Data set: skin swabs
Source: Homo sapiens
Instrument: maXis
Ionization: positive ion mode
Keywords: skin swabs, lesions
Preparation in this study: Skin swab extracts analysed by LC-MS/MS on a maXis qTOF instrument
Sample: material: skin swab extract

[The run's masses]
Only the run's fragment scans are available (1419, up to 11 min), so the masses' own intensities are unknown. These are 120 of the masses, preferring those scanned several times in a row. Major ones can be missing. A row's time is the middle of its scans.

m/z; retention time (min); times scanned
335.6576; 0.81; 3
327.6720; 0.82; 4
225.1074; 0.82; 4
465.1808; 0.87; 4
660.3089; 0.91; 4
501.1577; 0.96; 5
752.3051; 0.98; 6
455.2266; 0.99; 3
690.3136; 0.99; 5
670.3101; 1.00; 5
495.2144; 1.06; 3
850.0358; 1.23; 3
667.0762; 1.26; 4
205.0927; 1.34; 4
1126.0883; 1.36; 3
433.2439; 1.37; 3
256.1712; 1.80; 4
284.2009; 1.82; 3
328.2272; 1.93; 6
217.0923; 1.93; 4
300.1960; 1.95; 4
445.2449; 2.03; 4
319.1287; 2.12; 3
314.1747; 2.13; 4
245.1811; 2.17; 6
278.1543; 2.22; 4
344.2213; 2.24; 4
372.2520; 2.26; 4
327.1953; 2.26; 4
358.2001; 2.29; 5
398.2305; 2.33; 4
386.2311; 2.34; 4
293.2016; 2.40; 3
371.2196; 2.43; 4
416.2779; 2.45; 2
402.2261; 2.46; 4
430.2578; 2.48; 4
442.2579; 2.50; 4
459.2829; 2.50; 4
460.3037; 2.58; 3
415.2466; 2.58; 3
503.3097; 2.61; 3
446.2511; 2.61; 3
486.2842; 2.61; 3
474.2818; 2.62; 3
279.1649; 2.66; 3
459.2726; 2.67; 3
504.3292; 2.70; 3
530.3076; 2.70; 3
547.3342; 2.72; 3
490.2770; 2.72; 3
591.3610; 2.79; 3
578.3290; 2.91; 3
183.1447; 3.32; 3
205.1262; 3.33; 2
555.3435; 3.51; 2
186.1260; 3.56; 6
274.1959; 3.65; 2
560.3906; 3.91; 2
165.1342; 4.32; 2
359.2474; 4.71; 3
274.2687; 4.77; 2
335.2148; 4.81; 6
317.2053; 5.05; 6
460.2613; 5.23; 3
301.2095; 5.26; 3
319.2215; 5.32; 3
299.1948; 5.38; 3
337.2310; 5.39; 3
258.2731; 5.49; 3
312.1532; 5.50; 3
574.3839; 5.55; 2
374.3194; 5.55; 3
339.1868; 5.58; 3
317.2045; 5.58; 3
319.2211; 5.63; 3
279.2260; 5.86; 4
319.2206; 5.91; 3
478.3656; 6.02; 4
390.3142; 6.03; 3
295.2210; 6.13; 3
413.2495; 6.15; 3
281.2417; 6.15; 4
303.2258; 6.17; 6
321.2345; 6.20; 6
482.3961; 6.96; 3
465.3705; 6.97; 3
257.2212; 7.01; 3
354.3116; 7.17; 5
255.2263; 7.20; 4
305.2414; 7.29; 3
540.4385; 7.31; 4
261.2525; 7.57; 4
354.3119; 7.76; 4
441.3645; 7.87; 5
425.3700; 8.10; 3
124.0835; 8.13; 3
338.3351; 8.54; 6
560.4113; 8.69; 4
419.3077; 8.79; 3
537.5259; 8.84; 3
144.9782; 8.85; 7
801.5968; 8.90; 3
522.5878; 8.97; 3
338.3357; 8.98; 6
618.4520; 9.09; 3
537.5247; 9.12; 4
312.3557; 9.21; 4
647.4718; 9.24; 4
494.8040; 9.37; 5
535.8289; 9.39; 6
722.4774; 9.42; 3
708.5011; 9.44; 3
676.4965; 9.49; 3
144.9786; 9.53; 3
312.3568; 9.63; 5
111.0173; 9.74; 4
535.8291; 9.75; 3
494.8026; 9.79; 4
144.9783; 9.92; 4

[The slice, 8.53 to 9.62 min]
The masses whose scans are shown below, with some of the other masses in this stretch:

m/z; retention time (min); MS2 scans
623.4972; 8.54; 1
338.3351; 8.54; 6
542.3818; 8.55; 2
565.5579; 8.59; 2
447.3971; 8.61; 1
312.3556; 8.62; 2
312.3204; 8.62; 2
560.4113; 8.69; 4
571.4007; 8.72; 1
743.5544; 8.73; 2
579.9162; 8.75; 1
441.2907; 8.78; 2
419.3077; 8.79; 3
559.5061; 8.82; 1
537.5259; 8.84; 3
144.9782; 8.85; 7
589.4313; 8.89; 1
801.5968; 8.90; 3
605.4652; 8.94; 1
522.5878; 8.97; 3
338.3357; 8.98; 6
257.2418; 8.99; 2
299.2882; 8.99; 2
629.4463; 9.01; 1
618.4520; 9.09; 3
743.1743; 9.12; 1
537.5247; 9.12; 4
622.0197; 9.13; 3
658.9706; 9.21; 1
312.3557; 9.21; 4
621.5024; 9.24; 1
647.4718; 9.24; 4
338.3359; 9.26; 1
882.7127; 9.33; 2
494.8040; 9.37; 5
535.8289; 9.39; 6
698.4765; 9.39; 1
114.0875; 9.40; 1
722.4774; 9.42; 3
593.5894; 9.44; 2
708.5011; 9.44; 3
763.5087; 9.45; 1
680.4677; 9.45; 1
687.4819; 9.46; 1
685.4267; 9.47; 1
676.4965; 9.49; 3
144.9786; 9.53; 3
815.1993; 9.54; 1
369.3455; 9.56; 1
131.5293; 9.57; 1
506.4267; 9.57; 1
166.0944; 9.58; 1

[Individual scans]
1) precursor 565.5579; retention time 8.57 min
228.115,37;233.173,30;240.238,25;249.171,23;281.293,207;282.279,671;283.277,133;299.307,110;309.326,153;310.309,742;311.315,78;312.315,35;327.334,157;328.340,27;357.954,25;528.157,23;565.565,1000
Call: [M+H]+ of C36H72N2O2; probably N-[2-(hexadecanoylamino)ethyl]octadecanamide, CCCCCCCCCCCCCCCCCC(=O)NCCNC(=O)CCCCCCCCCCCCCCC or a near isomer.
Peaks: 565.565 = C36H73N2O2+ (precursor); 327.334 = C20H43N2O+; 310.309 = C20H40NO+; 309.326 = C20H41N2+; 299.307 = C18H39N2O+; 283.277 = C17H35N2O+; 282.279 = C18H36NO+; 281.293 = C18H37N2+

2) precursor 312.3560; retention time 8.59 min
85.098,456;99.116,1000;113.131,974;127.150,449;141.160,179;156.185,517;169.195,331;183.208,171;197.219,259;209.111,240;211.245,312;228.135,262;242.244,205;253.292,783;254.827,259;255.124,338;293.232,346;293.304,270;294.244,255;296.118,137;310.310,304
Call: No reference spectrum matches. Formula: undetermined. Fragments with one fitting formula: 99.116 C7H15+.

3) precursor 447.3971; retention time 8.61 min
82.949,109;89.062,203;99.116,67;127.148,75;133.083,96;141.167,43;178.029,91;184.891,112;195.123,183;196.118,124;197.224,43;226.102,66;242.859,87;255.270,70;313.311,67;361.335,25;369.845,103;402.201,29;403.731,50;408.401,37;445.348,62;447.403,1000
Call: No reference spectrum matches. Formula: undetermined. Fragments with one fitting formula: 127.148 C9H19+, 99.116 C7H15+.

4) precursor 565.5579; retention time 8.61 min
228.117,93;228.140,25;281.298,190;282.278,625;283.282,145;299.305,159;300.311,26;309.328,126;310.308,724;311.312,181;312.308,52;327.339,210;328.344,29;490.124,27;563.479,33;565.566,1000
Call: [M+H]+ of C36H72N2O2; probably N-[2-(hexadecanoylamino)ethyl]octadecanamide, CCCCCCCCCCCCCCCCCC(=O)NCCNC(=O)CCCCCCCCCCCCCCC or a near isomer.
Peaks: 565.566 = C36H73N2O2+ (precursor); 327.339 = C20H43N2O+; 310.308 = C20H40NO+; 309.328 = C20H41N2+; 299.305 = C18H39N2O+; 282.278 = C18H36NO+; 281.298 = C18H37N2+

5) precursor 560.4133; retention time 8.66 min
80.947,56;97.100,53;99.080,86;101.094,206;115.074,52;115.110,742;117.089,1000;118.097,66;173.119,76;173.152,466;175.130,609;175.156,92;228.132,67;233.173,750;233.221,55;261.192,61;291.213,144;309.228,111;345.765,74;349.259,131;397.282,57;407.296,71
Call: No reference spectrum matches. Formula: undetermined. Fragments with one fitting formula: 118.097 C4H12N3O+, 97.100 C7H13+.

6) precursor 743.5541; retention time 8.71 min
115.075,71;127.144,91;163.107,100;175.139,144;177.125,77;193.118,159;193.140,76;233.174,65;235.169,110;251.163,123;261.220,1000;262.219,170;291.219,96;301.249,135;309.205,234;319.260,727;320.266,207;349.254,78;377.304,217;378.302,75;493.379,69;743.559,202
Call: Tentative composition C42H80O8P+. Another ion of the same compound would help confirm this.
Peaks: 743.559 = C42H80O8P+ (precursor); 377.304 = C24H41O3+; 319.260 = C21H35O2+; 309.205 = C18H29O4+; 301.249 = C21H33O+; 291.219 = C15H31O5+; 261.220 = C18H29O+; 251.163 = C15H23O3+; 235.169 = C15H23O2+; 233.174 = C12H25O4+; 115.075 = C6H11O2+

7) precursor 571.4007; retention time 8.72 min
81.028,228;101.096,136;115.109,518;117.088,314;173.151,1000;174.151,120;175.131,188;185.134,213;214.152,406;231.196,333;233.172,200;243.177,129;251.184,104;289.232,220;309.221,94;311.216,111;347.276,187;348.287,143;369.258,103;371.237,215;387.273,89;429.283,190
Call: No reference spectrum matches. Formula: undetermined. Fragments with one fitting formula: 174.151 C9H20NO2+.

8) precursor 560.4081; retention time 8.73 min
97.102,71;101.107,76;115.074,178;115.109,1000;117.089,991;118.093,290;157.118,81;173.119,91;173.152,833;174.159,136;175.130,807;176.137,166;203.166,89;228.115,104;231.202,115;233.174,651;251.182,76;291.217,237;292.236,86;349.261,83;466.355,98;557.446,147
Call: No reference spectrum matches. Formula: undetermined. Fragments with one fitting formula: 174.159 C8H20N3O+, 101.107 C5H13N2+, 97.102 C7H13+.

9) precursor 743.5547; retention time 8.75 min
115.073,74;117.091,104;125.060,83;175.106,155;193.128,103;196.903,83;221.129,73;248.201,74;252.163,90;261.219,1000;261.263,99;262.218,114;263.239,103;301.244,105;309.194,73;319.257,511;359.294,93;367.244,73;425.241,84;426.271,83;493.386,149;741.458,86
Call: Tentative composition C42H80O8P+. Another ion of the same compound would help confirm this.
Peaks: 359.294 = C24H39O2+; 263.239 = C18H31O+; 261.219 = C18H29O+; 221.129 = C10H22O3P+; 125.060 = C7H9O2+; 117.091 = C6H13O2+

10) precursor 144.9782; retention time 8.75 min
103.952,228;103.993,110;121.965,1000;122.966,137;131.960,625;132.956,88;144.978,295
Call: Likely inorganic or metal-containing ion.

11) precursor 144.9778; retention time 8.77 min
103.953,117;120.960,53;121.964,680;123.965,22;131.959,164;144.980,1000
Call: Likely inorganic or metal-containing ion.

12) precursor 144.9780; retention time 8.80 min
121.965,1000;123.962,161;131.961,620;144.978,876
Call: Likely inorganic or metal-containing ion. A better scan would help confirm this.

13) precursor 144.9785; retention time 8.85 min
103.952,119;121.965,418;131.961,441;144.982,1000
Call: Likely inorganic or metal-containing ion.

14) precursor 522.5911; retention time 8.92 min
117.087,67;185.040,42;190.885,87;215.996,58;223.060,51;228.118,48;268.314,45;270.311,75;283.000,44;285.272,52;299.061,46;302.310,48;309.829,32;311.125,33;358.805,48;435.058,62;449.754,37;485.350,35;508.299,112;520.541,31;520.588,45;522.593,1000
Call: Tentative composition C36H76N+. A better scan would help confirm this.

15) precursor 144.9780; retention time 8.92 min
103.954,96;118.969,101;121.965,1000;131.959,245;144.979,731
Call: Likely inorganic or metal-containing ion. A better scan would help confirm this.

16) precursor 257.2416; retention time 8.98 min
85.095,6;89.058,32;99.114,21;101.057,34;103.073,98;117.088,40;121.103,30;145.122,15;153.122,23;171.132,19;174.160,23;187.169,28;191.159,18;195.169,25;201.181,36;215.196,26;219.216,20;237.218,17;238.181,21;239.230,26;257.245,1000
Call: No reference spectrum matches. Formula: undetermined. Precursor loses H2O to 239.230, C3H6 to 215.196.

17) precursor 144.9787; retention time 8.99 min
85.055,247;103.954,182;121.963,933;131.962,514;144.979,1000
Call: Likely inorganic or metal-containing ion.

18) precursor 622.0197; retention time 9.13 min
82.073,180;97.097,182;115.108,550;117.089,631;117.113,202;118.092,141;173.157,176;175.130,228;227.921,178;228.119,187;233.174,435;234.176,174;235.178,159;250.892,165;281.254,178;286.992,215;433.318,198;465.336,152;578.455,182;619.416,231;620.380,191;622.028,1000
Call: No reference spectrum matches. Formula: undetermined. Fragments with one fitting formula: 117.113 C4H13N4+.

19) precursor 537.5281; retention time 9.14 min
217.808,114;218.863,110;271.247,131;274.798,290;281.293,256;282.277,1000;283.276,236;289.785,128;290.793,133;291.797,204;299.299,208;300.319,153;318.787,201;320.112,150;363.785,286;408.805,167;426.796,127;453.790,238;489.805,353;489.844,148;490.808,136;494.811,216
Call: Tentative composition C34H69N2O2+. A better scan would help confirm this.

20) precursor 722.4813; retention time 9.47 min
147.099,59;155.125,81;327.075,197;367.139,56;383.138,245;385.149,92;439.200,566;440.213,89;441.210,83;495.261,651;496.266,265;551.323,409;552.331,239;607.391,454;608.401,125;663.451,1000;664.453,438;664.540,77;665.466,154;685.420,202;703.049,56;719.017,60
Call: Tentative composition C44H69NO5P+.
Peaks: 665.466 = C42H66O4P+ (loss of C2H3NO); 663.451 = C42H64O4P+ (loss of C2H5NO); 607.391 = C38H56O4P+ (loss of C6H13NO); 551.323 = C34H48O4P+ (loss of C10H21NO); 495.261 = C30H40O4P+; 439.200 = C26H32O4P+; 327.075 = C18H16O4P+

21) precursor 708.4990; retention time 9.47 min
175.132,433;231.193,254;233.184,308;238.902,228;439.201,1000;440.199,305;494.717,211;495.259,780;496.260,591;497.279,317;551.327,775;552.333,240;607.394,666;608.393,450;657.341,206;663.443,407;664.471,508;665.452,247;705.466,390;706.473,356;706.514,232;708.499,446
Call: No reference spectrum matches. Formula: undetermined. Precursor loses C2H7N to 663.443.

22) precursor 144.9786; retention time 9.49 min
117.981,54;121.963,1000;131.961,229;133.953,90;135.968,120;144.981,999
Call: Likely inorganic or metal-containing ion. A better scan would help confirm this.

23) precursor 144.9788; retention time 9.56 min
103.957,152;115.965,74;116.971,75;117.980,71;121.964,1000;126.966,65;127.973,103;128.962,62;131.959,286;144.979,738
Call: Likely inorganic or metal-containing ion.

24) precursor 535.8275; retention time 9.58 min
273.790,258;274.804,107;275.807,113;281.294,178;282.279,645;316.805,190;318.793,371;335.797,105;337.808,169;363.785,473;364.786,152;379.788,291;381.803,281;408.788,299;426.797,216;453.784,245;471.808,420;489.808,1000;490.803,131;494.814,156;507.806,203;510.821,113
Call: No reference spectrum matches. Formula: undetermined. Precursor loses CH3NO to 490.803, CH2O2 + H2O to 471.808.

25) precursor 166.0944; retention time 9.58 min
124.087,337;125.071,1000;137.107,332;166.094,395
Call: C6H13N3NaO+; most likely C6H13N3O as [M+Na]+. No structure assigned. A better scan would help confirm this.
Chance of each structure for C6H13N3O [M+Na]+: N-(2-ethenoxyethyldiazenyl)ethanamine, C=COCCN=NNCC: 0.10; something else: 0.90
Peaks: 166.094 = C6H13N3NaO+ (precursor); 125.071 = C6H9N2O+; 124.087 = C6H10N3+

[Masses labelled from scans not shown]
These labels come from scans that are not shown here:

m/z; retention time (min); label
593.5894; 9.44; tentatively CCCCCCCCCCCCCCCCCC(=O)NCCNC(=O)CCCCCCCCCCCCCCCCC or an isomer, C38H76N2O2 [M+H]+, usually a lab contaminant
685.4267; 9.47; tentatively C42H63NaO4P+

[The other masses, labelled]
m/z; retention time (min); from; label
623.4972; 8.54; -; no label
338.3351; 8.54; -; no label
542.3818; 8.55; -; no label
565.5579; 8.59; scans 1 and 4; likely N-[2-(hexadecanoylamino)ethyl]octadecanamide or an isomer, C36H72N2O2 [M+H]+, usually a lab contaminant
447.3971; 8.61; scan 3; no label
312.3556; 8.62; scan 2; no label
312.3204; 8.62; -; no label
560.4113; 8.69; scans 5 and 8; no label
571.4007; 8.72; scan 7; no label
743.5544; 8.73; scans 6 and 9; tentatively C42H80O8P+
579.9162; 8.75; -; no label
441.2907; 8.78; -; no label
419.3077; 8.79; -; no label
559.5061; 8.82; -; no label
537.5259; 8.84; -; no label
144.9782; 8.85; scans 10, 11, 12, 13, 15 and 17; probably an inorganic or metal-containing ion
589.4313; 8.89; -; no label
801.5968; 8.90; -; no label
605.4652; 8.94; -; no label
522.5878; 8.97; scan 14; tentatively C36H76N+
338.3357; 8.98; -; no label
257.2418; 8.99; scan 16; no label
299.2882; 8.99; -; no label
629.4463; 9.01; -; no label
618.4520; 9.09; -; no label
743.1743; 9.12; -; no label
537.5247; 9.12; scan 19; tentatively C34H69N2O2+
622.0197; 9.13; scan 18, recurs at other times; no label (perhaps background, or a peak's tail)
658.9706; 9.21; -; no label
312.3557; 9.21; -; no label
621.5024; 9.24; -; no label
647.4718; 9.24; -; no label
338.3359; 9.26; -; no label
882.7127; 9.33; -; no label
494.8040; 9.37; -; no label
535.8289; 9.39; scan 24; no label
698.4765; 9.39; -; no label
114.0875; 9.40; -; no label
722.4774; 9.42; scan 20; tentatively C44H69NO5P+
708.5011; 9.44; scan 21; no label
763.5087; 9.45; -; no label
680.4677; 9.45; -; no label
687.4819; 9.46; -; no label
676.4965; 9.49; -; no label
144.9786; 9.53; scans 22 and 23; probably an inorganic or metal-containing ion
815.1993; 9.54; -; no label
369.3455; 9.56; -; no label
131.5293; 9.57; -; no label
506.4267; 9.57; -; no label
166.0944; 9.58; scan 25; probably C6H13N3O [M+Na]+